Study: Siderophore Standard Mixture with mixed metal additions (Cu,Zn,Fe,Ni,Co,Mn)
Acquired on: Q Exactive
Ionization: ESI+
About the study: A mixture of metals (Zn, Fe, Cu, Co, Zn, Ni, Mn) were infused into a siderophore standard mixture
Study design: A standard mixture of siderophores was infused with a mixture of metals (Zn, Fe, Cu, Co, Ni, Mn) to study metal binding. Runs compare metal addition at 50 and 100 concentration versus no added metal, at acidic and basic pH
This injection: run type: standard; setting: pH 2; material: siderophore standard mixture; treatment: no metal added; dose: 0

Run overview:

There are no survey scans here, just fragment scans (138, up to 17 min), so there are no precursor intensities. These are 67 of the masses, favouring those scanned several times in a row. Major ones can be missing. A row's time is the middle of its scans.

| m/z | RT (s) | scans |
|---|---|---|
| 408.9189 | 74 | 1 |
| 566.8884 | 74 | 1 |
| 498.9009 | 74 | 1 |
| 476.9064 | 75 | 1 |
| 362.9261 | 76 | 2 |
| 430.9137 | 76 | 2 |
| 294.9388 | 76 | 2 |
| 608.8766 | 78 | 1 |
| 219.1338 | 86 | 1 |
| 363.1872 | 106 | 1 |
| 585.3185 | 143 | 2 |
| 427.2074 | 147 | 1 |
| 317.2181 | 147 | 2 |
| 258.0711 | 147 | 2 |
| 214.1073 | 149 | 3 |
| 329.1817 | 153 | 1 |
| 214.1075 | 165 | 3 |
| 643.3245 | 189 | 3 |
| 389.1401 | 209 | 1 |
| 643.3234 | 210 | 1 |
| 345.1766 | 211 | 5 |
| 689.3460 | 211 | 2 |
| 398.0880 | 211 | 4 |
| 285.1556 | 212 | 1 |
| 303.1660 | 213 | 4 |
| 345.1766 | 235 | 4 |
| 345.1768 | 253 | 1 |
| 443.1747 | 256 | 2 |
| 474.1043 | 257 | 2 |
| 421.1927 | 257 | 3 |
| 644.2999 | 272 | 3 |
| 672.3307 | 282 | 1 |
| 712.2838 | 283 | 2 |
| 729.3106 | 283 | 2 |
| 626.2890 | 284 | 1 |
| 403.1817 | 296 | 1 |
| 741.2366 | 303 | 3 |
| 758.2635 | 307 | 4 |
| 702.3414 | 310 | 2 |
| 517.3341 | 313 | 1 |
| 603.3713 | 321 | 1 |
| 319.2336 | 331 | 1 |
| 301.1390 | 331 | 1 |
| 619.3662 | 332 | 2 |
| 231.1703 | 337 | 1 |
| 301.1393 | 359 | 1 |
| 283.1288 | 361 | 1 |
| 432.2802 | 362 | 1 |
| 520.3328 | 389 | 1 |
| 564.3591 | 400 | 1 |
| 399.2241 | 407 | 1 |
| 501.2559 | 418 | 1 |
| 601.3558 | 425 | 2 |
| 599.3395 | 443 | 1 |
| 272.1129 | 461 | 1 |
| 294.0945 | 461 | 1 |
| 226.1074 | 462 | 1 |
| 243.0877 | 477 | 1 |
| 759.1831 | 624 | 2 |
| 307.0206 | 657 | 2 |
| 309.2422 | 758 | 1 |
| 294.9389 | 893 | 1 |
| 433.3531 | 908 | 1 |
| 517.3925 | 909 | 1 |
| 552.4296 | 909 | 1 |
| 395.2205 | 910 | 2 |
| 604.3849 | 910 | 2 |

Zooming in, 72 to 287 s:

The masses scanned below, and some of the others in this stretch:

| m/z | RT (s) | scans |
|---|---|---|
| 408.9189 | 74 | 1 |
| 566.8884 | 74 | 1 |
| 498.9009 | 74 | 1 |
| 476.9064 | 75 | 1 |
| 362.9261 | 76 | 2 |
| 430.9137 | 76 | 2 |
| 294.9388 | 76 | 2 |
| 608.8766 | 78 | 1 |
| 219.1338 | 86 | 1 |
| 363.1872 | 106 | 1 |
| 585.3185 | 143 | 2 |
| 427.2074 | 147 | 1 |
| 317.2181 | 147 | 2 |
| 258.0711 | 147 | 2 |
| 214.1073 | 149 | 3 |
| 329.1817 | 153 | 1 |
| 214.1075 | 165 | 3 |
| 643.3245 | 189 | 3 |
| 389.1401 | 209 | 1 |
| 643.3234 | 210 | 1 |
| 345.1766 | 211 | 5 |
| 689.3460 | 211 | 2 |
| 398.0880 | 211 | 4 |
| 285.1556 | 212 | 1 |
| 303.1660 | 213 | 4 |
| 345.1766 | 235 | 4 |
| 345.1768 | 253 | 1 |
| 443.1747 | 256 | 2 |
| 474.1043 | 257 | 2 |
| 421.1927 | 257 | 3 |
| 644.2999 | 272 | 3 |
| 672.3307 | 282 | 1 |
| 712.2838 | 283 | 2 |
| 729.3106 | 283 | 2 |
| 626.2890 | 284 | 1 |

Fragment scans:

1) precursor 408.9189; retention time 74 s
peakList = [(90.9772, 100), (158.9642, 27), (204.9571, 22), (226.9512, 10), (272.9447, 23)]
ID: Likely inorganic or metal-containing ion. Estimated probability 0.80.

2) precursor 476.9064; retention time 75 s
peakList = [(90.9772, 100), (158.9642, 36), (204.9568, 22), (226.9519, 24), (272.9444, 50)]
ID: Likely inorganic or metal-containing ion. Estimated probability 0.80.

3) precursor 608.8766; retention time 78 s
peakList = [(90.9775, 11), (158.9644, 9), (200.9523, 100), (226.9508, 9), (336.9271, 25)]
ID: Likely inorganic or metal-containing ion. Estimated probability 0.80.

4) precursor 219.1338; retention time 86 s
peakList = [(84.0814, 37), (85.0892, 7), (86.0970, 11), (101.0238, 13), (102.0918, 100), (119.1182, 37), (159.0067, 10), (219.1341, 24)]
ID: Tentatively N-(3-carboxypropanoyl)-N-hydroxycadaverine, NCCCCCN(O)C(=O)CCC(=O)O (C9H18N2O4, [M+H]+). Estimated probability 0.70. Likely class: Fatty Acyls.
Fragment ions: m/z 84.0814 C5H10N+ | m/z 86.0970 C5H12N+ | m/z 101.0238 C4H5O3+ | m/z 102.0918 C5H12NO+ | m/z 119.1182 C5H15N2O+ | m/z 219.1341 C9H19N2O4+ (precursor)
Candidates for C9H18N2O4 [M+H]+, with the chance of each: 70% N-(3-carboxypropanoyl)-N-hydroxycadaverine, NCCCCCN(O)C(=O)CCC(=O)O | 30% something else

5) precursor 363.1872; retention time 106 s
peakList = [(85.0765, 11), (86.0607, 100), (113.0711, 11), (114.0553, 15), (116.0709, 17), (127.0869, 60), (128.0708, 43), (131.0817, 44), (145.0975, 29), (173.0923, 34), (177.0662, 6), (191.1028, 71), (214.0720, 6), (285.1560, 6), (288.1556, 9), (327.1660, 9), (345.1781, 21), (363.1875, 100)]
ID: Ion C14H27N4O7+, likely [M+H]+ of C14H26N4O7; structure open. Estimated probability 0.98. Likely class: Carboxylic acids and derivatives.
Fragment ions: m/z 85.0765 C4H9N2+ | m/z 86.0607 C4H8NO+ | m/z 113.0711 C5H9N2O+ | m/z 114.0553 C5H8NO2+ | m/z 116.0709 C5H10NO2+ | m/z 127.0869 C6H11N2O+ | m/z 128.0708 C6H10NO2+ | m/z 131.0817 C5H11N2O2+ | m/z 145.0975 C6H13N2O2+ | m/z 173.0923 C7H13N2O3+ | m/z 177.0662 C9H9N2O2+ | m/z 191.1028 C7H15N2O4+ | m/z 214.0720 C9H12NO5+ | m/z 285.1560 C12H21N4O4+ loss of C2H6O3 | m/z 288.1556 C12H22N3O5+ loss of C2H5NO2 | m/z 327.1660 C14H23N4O5+ loss of 2 H2O | m/z 345.1781 C14H25N4O6+ loss of H2O | m/z 363.1875 C14H27N4O7+ (precursor)
Candidates for C14H26N4O7 [M+H]+, with the chance of each: 14% CC(=O)N(O)CCCC(N)C(=O)NC(CCCN(O)C(C)=O)C(=O)O (in silico) | 86% something else

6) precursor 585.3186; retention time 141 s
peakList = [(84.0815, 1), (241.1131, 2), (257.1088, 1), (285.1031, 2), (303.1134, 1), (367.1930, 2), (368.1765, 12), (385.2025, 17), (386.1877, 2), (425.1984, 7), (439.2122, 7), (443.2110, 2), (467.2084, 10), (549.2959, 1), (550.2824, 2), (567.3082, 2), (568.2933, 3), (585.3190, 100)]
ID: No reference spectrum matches. No formula scored well. Mass differences fit NH3 to 568.2933, H2O to 567.3082. Small ions: 84.0815 C5H10N+.

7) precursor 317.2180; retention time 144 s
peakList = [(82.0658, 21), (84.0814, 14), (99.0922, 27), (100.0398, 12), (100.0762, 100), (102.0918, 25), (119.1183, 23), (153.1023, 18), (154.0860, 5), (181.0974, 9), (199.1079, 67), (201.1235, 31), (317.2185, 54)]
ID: Ion C14H29N4O4+, likely [M+H]+ of C14H28N4O4; structure open. Estimated probability 0.89.
Fragment ions: m/z 82.0658 C5H8N+ | m/z 84.0814 C5H10N+ | m/z 99.0922 C5H11N2+ | m/z 100.0398 C4H6NO2+ | m/z 100.0762 C5H10NO+ | m/z 102.0918 C5H12NO+ | m/z 119.1183 C5H15N2O+ | m/z 153.1023 C8H13N2O+ | m/z 154.0860 C8H12NO2+ | m/z 199.1079 C9H15N2O3+ | m/z 201.1235 C9H17N2O3+ | m/z 317.2185 C14H29N4O4+ (precursor)
Candidates for C14H28N4O4 [M+H]+, with the chance of each: 22% NCCCCCN(O)C(=O)CCC(=O)NCCCCC=NO (in silico) | 78% something else

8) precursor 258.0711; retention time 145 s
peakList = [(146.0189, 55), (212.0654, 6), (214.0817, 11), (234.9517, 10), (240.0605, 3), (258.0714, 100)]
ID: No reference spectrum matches. Tentative formulas, best first: C12H17ClNOS+, score 0.16. Mass differences fit CO2 to 214.0817, CH2O2 to 212.0654.

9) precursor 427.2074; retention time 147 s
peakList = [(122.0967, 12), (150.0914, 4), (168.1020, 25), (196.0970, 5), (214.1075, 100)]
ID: The ion is C20H31N2O8+. Estimated probability 1.00. Likely class: Carboxylic acids and derivatives.
Fragment ions: m/z 122.0967 C8H12N+ | m/z 150.0914 C9H12NO+ | m/z 168.1020 C9H14NO2+ | m/z 196.0970 C10H14NO3+ | m/z 214.1075 C10H16NO4+

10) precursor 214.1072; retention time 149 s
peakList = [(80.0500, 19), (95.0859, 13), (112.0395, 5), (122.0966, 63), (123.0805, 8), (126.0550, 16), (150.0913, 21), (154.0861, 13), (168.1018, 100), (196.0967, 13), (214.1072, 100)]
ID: Putatively kainic acid (C10H15NO4, [M+H]+): C=C(C)C1CNC(C(=O)O)C1CC(=O)O. Class: Organic acids and derivatives / Carboxylic acids and derivatives.
Fragment ions: m/z 80.0500 C5H6N+ | m/z 95.0859 C7H11+ | m/z 112.0395 C5H6NO2+ | m/z 122.0966 C8H12N+ loss of C2H4O4 | m/z 123.0805 C8H11O+ loss of C2H5NO3 | m/z 126.0550 C6H8NO2+ loss of C4H8O2 | m/z 150.0913 C9H12NO+ loss of CH2O2 + H2O | m/z 154.0861 C8H12NO2+ (piece *C1C(C(=C)C)CNC1C(=O)O) | m/z 168.1018 C9H14NO2+ loss of CH2O2 | m/z 196.0967 C10H14NO3+ loss of H2O | m/z 214.1072 C10H16NO4+ (precursor)

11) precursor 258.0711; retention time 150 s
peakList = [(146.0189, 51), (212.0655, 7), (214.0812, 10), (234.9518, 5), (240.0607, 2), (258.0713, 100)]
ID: Comes out with scan 10, and together they fit one molecule, C10H15NO4, as [M+H]+ there and [M+2Na-H]+ here. Without that clue: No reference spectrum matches. Tentative formulas, best first: C12H17ClNOS+, score 0.24; C11H17NO2PS+, score 0.10. Mass differences fit CO2 to 214.0812, CH2O2 to 212.0655.

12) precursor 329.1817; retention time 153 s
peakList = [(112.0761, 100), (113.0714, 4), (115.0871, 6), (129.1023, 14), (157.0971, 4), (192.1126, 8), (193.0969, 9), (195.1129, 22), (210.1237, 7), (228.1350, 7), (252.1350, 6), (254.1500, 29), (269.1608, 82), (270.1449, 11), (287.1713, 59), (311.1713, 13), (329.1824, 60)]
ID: The ion is C14H25N4O5+. Estimated probability 1.00. Likely class: Carboxylic acids and derivatives.
Fragment ions: m/z 112.0761 C6H10NO+ | m/z 113.0714 C5H9N2O+ | m/z 115.0871 C5H11N2O+ | m/z 129.1023 C6H13N2O+ | m/z 157.0971 C7H13N2O2+ | m/z 192.1126 C10H14N3O+ | m/z 193.0969 C10H13N2O2+ | m/z 195.1129 C10H15N2O2+ | m/z 210.1237 C10H16N3O2+ | m/z 228.1350 C10H18N3O3+ | m/z 252.1350 C12H18N3O3+ loss of C2H7NO2 | m/z 254.1500 C12H20N3O3+ loss of C2H5NO2 | m/z 269.1608 C12H21N4O3+ loss of C2H4O2 | m/z 270.1449 C12H20N3O4+ loss of C2H5NO | m/z 287.1713 C12H23N4O4+ loss of C2H2O | m/z 311.1713 C14H23N4O4+ loss of H2O | m/z 329.1824 C14H25N4O5+ (precursor)
Candidates for C14H24N4O5 [M+H]+, with the chance of each: 18% CC(=O)NCCCC1NC(=O)C(CCCN(O)C(C)=O)NC1=O (in silico) | 82% something else

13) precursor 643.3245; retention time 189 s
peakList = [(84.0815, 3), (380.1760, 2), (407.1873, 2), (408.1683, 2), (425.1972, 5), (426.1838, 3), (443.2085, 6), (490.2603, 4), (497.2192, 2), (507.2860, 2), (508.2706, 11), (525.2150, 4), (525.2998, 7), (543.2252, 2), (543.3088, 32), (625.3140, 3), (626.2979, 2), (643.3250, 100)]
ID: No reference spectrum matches. No formula scored well. Mass differences fit H2O to 625.3140. Small ions: 84.0815 C5H10N+.

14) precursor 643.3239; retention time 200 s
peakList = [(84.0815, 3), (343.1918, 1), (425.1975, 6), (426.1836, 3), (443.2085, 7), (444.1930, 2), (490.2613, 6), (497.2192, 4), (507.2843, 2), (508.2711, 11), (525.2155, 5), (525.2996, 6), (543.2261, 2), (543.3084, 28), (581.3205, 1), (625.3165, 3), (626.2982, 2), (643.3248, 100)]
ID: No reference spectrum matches. No formula scored well. Small ions: 84.0815 C5H10N+.

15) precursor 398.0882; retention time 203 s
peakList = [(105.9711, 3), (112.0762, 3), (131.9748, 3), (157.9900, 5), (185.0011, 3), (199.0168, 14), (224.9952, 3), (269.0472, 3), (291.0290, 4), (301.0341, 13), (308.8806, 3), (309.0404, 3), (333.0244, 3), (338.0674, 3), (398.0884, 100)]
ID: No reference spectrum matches. No formula scored well. Mass differences fit C2H4O2 to 338.0674, C5H7NO3 to 269.0472. Small ions: 112.0762 C6H10NO+.

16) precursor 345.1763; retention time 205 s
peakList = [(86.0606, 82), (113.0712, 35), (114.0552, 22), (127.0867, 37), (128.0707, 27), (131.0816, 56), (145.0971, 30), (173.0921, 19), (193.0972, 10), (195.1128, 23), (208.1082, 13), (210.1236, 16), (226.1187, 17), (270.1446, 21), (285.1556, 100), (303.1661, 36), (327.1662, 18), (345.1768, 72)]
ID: [M+H]+, C14H24N4O6, CC(=O)N(O)CCCC1NC(=O)C(CCCN(O)C(C)=O)NC1=O, Rhodotorulic acid [level 2]. (Organic acids and derivatives > Carboxylic acids and derivatives).
Fragment ions: m/z 86.0606 C4H8NO+ | m/z 113.0712 C5H9N2O+ | m/z 114.0552 C5H8NO2+ | m/z 127.0867 C6H11N2O+ | m/z 128.0707 C6H10NO2+ | m/z 131.0816 C5H11N2O2+ | m/z 145.0971 C6H13N2O2+ | m/z 173.0921 C7H13N2O3+ | m/z 193.0972 C10H13N2O2+ | m/z 195.1128 C10H15N2O2+ | m/z 208.1082 C10H14N3O2+ | m/z 210.1236 C10H16N3O2+ | m/z 226.1187 C10H16N3O3+ | m/z 270.1446 C12H20N3O4+ (piece *CCCC1NC(=O)C(CCCN(O)C(C)=O)NC1=O) | m/z 285.1556 C12H21N4O4+ loss of C2H4O2 | m/z 303.1661 C12H23N4O5+ loss of C2H2O | m/z 345.1768 C14H25N4O6+ (precursor)

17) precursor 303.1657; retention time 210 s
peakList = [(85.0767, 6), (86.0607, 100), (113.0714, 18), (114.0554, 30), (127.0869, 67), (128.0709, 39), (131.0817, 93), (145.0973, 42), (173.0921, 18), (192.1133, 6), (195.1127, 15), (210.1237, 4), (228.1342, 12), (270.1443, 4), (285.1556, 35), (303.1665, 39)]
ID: Ion C12H23N4O5+, likely [M+H]+ of C12H22N4O5; structure open. Estimated probability 0.93. Likely class: Carboxylic acids and derivatives.
Fragment ions: m/z 85.0767 C4H9N2+ | m/z 86.0607 C4H8NO+ | m/z 113.0714 C5H9N2O+ | m/z 114.0554 C5H8NO2+ | m/z 127.0869 C6H11N2O+ | m/z 128.0709 C6H10NO2+ | m/z 131.0817 C5H11N2O2+ | m/z 145.0973 C6H13N2O2+ | m/z 173.0921 C7H13N2O3+ | m/z 192.1133 C10H14N3O+ | m/z 195.1127 C10H15N2O2+ | m/z 210.1237 C10H16N3O2+ loss of C2H7NO3 | m/z 228.1342 C10H18N3O3+ loss of C2H5NO2 | m/z 285.1556 C12H21N4O4+ loss of H2O | m/z 303.1665 C12H23N4O5+ (precursor)
Candidates for C12H22N4O5 [M+H]+, with the chance of each: 23% CC(=O)N(O)CCCC(N)C(=O)NC1CCCN(O)C1=O (in silico) | 77% something else

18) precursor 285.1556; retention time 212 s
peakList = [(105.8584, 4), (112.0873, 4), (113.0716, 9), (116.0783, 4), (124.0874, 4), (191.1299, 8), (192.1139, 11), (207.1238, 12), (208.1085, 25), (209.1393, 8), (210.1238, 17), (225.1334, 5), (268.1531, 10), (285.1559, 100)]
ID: Appears at about the same time as scan 17, and together they fit one molecule, C12H22N4O5, as [M+H]+ there and [M+H-H2O]+ here. That would make the ion C12H21N4O4+.
Fragment ions: m/z 112.0873 C5H10N3+ | m/z 113.0716 C5H9N2O+ | m/z 124.0874 C6H10N3+ | m/z 191.1299 C10H15N4+ loss of C2H6O4 | m/z 192.1139 C10H14N3O+ loss of C2H7NO3 | m/z 207.1238 C10H15N4O+ loss of C2H6O3 | m/z 208.1085 C10H14N3O2+ loss of C2H7NO2 | m/z 209.1393 C10H17N4O+ loss of C2H4O3 | m/z 210.1238 C10H16N3O2+ loss of C2H5NO2 | m/z 268.1531 C12H20N4O3+• | m/z 285.1559 C12H21N4O4+ (precursor)

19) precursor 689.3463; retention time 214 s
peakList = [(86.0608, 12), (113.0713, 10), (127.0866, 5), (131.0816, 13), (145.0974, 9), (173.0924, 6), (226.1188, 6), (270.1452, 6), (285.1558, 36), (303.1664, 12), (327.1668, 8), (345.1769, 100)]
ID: Comes out with scan 16, and together they fit one molecule, C14H24N4O6, as [M+H]+ there and [2M+H]+ here. So this ion is probably C28H49N8O12+.
Fragment ions: m/z 86.0608 C4H8NO+ | m/z 113.0713 C5H9N2O+ | m/z 127.0866 C6H11N2O+ | m/z 131.0816 C5H11N2O2+ | m/z 145.0974 C6H13N2O2+ | m/z 173.0924 C7H13N2O3+ | m/z 226.1188 C10H16N3O3+ | m/z 270.1452 C12H20N3O4+ | m/z 303.1664 C12H23N4O5+

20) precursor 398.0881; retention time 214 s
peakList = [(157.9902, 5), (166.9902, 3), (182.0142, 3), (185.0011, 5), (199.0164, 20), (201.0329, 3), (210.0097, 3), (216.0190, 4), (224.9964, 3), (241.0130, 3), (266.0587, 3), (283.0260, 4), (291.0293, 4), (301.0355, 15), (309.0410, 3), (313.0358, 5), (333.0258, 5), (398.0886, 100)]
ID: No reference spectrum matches. No formula scored well.

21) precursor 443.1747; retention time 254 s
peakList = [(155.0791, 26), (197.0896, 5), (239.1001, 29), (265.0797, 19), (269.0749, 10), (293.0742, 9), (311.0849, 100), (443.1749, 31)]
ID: Likely Schizokinen, CC(=O)N(O)CCCNC(=O)CC(O)(CC(=O)NCCCN(O)C(C)=O)C(=O)O (C16H28N4O9, [M+Na]+). Estimated probability 0.72. Likely class: Fatty Acyls.
Fragment ions: m/z 155.0791 C5H12N2NaO2+ | m/z 197.0896 C7H14N2NaO3+ | m/z 239.1001 C9H16N2NaO4+ | m/z 265.0797 C10H14N2NaO5+ | m/z 269.0749 C9H14N2NaO6+ | m/z 443.1749 C16H28N4NaO9+ (precursor)
Candidates for C16H28N4O9 [M+Na]+, with the chance of each: 72% Schizokinen, CC(=O)N(O)CCCNC(=O)CC(O)(CC(=O)NCCCN(O)C(C)=O)C(=O)O | 6% CC(CCN(O)C=O)NC(=O)CC(O)(CC(=O)NC(C)CCN(O)C=O)C(=O)O | 22% something else

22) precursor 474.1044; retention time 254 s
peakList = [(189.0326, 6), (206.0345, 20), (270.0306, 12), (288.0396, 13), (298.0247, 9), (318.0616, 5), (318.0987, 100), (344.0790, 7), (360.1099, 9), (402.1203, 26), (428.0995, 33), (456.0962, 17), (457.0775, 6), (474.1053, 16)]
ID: Likely metal adduct ion. Estimated probability 0.58.

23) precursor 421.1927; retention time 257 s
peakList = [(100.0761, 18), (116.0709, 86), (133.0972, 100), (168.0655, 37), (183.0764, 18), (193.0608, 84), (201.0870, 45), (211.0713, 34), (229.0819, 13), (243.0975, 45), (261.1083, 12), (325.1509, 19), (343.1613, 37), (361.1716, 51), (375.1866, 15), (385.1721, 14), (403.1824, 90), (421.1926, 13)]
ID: Elutes with scan 21, and together they fit one molecule, C16H28N4O9, as [M+Na]+ there and [M+H]+ here. Schizokinen, C16H28N4O9, [M+H]+, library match (level 2). SMILES N(CCCN(O)C(C)=O)C(=O)CC(O)(CC(=O)NCCCN(O)C(C)=O)C(=O)O. Compound class: Lipids and lipid-like molecules > Fatty Acyls.
Fragment ions: m/z 100.0761 C5H10NO+ | m/z 116.0709 C5H10NO2+ (piece *CCCN(O)C(C)=O) | m/z 133.0972 C5H13N2O2+ (piece *NCCCN(O)C(C)=O) | m/z 168.0655 C8H10NO3+ | m/z 183.0764 C8H11N2O3+ | m/z 193.0608 C9H9N2O3+ | m/z 201.0870 C8H13N2O4+ | m/z 211.0713 C9H11N2O4+ | m/z 229.0819 C9H13N2O5+ | m/z 243.0975 C10H15N2O5+ | m/z 261.1083 C10H17N2O6+ (piece *CC(O)(CC(=O)NCCCN(O)C(C)=O)C(=O)O) | m/z 343.1613 C14H23N4O6+ loss of C2H6O3 | m/z 361.1716 C14H25N4O7+ loss of C2H4O2 | m/z 403.1824 C16H27N4O8+ loss of H2O | m/z 421.1926 C16H29N4O9+ (precursor)

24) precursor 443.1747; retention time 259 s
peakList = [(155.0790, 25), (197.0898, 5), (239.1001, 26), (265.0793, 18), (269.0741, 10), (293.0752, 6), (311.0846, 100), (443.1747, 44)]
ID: Likely Schizokinen, CC(=O)N(O)CCCNC(=O)CC(O)(CC(=O)NCCCN(O)C(C)=O)C(=O)O (C16H28N4O9, [M+Na]+). Estimated probability 0.72. Likely class: Fatty Acyls.
Fragment ions: m/z 155.0790 C5H12N2NaO2+ | m/z 197.0898 C7H14N2NaO3+ | m/z 239.1001 C9H16N2NaO4+ | m/z 265.0793 C10H14N2NaO5+ | m/z 293.0752 C11H14N2NaO6+ | m/z 443.1747 C16H28N4NaO9+ (precursor)
Candidates for C16H28N4O9 [M+Na]+, with the chance of each: 72% Schizokinen, CC(=O)N(O)CCCNC(=O)CC(O)(CC(=O)NCCCN(O)C(C)=O)C(=O)O | 6% CC(CCN(O)C=O)NC(=O)CC(O)(CC(=O)NC(C)CCN(O)C=O)C(=O)O | 22% something else

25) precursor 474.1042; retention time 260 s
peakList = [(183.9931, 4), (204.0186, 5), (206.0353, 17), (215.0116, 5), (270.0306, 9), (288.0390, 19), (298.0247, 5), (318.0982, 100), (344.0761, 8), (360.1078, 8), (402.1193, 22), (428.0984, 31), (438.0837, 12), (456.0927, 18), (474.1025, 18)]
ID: Likely metal adduct ion. Estimated probability 0.58.

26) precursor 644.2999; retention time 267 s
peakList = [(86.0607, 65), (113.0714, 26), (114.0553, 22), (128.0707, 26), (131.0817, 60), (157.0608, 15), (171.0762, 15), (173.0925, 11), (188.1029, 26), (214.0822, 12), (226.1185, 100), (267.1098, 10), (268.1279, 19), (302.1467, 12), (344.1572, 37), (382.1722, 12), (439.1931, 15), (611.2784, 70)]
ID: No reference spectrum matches. Tentative formulas, best first: C33H46N3O8S+, score 0.14. Small ions: 173.0925 C7H13N2O3+, 171.0762 C7H11N2O3+, 157.0608 C6H9N2O3+, 131.0817 C5H11N2O2+, 128.0707 C6H10NO2+, 114.0553 C5H8NO2+, 113.0714 C5H9N2O+, 86.0607 C4H8NO+.

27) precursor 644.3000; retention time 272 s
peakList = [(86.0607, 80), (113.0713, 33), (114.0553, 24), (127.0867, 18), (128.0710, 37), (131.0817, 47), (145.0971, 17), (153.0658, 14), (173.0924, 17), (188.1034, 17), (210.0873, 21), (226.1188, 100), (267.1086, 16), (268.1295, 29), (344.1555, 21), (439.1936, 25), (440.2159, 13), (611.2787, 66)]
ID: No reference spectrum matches. Tentative formulas, best first: C24H46N5O15+, score 0.12. Small ions: 173.0924 C7H13N2O3+, 153.0658 C7H9N2O2+, 145.0971 C6H13N2O2+, 131.0817 C5H11N2O2+, 128.0710 C6H10NO2+, 127.0867 C6H11N2O+, 114.0553 C5H8NO2+, 113.0713 C5H9N2O+, 86.0607 C4H8NO+.

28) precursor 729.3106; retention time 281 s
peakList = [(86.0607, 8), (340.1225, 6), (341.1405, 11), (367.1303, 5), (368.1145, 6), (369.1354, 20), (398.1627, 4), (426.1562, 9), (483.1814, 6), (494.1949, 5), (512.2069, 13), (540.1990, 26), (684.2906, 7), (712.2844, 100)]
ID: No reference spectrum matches. Tentative formulas, best first: C37H46N4NaO10+, score 0.60; C37H44F3N4O8+, score 0.11. Top candidate: [M+Na]+ of C37H46N4O10. Under C37H46N4NaO10+: assigned ions: 712.2844 C37H43N3NaO10+, 684.2906 C36H43N3NaO9+, 512.2069 C31H30NO6+, 483.1814 C30H27O6+, 426.1562 C23H24NO7+, 398.1627 C26H21N3Na+, 368.1145 C20H18NO6+, 341.1405 C21H17N4O+, 340.1225 C10H23NNaO10+, 86.0607 C4H8NO+. Mass differences fit NH3 to 712.2844.

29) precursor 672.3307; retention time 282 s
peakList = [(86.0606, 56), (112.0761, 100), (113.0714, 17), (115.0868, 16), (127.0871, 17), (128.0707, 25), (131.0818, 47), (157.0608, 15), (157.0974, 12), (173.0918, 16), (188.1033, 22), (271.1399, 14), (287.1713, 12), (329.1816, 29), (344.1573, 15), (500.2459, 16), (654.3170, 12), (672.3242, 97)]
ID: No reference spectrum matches. Tentative formulas, best first: C27H46N9O11+, score 0.14. Small ions: 173.0918 C7H13N2O3+, 157.0974 C7H13N2O2+, 157.0608 C6H9N2O3+, 131.0818 C5H11N2O2+, 128.0707 C6H10NO2+, 127.0871 C6H11N2O+, 115.0868 C5H11N2O+, 113.0714 C5H9N2O+, 112.0761 C6H10NO+, 86.0606 C4H8NO+.

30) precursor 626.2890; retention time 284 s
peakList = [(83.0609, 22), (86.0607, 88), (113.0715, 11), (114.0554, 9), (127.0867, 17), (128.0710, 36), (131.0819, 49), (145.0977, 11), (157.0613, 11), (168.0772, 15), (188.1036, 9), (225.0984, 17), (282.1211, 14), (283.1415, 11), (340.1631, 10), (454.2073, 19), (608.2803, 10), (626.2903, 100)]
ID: Level 4: C31H37F2N7O5 | [M+H]+.
Fragment ions: m/z 83.0609 C4H7N2+ | m/z 86.0607 C4H8NO+ | m/z 113.0715 C5H9N2O+ | m/z 114.0554 C5H8NO2+ | m/z 127.0867 C6H11N2O+ | m/z 128.0710 C6H10NO2+ | m/z 131.0819 C5H11N2O2+ | m/z 145.0977 C6H13N2O2+ | m/z 188.1036 C7H14N3O3+ | m/z 225.0984 C9H13N4O3+ | m/z 282.1211 C8H17FN5O5+ | m/z 608.2803 C31H36F2N7O4+ loss of H2O | m/z 626.2903 C31H38F2N7O5+ (precursor)

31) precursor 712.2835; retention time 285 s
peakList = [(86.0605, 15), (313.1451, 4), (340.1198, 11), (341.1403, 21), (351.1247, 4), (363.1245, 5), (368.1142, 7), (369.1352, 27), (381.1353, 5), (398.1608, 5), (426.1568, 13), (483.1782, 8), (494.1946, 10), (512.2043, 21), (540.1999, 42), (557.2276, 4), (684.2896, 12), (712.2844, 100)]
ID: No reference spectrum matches. No formula scored well. Mass differences fit CO to 684.2896. Small ions: 86.0605 C4H8NO+.

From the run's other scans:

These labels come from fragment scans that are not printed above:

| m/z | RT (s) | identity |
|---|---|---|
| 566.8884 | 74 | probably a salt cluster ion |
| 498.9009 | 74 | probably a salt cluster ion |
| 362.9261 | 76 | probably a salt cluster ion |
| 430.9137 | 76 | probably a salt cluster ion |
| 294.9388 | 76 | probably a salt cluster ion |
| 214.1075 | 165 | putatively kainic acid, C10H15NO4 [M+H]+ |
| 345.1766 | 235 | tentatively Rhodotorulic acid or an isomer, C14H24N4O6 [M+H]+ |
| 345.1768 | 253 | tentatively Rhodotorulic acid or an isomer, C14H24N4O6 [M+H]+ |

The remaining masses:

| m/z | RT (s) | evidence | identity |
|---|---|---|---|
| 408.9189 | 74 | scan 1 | probably an inorganic or metal-containing ion |
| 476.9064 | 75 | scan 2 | probably an inorganic or metal-containing ion |
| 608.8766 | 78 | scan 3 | probably an inorganic or metal-containing ion |
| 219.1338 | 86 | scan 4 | tentatively N-(3-carboxypropanoyl)-N-hydroxycadaverine, C9H18N2O4 [M+H]+ |
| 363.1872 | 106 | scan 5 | probably C14H26N4O7 [M+H]+ |
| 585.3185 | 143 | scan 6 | unassigned |
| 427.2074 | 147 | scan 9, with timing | probably [2M+H]+ of the molecule that gives 214.1073 (putatively kainic acid) |
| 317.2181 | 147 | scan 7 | probably C14H28N4O4 [M+H]+ |
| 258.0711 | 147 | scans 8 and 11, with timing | probably [M+2Na-H]+ of the molecule that gives 214.1073 (putatively kainic acid) |
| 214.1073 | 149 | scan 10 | putatively kainic acid, C10H15NO4 [M+H]+ |
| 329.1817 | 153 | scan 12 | C14H25N4O5+ |
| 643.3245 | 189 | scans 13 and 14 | unassigned |
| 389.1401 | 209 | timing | probably [M+2Na-H]+ of the molecule that gives 345.1766 (putatively Rhodotorulic acid) |
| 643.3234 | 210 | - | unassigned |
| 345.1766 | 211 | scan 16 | putatively Rhodotorulic acid, C14H24N4O6 [M+H]+ |
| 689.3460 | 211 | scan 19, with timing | probably [2M+H]+ of the molecule that gives 345.1766 (putatively Rhodotorulic acid) |
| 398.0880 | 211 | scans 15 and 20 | unassigned |
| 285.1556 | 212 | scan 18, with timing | probably [M+H-H2O]+ of the molecule that gives 303.1660 (C12H22N4O5) |
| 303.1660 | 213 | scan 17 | probably C12H22N4O5 [M+H]+ |
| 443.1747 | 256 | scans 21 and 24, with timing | probably [M+Na]+ of the molecule that gives 421.1927 (putatively Schizokinen) |
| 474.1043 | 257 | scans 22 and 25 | probably a metal adduct ion |
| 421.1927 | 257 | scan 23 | putatively Schizokinen, C16H28N4O9 [M+H]+ |
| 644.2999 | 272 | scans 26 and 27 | unassigned |
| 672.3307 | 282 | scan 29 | unassigned |
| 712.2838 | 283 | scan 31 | unassigned |
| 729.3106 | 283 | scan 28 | unassigned |
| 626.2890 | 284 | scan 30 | probably C31H37F2N7O5 [M+H]+ |

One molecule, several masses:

- At 149 s, 3 masses probably come from one molecule, putatively kainic acid (C10H15NO4): 214.1073 [M+H]+, 258.0711 [M+2Na-H]+ and 427.2074 [2M+H]+.
- At 211 s, 3 masses probably come from one molecule, putatively Rhodotorulic acid (C14H24N4O6): 345.1766 [M+H]+, 389.1401 [M+2Na-H]+ and 689.3460 [2M+H]+.
- At 213 s, 2 masses probably come from one molecule, C12H22N4O5: 303.1660 [M+H]+ and 285.1556 [M+H-H2O]+.
- At 257 s, 2 masses probably come from one molecule, putatively Schizokinen (C16H28N4O9): 421.1927 [M+H]+ and 443.1747 [M+Na]+.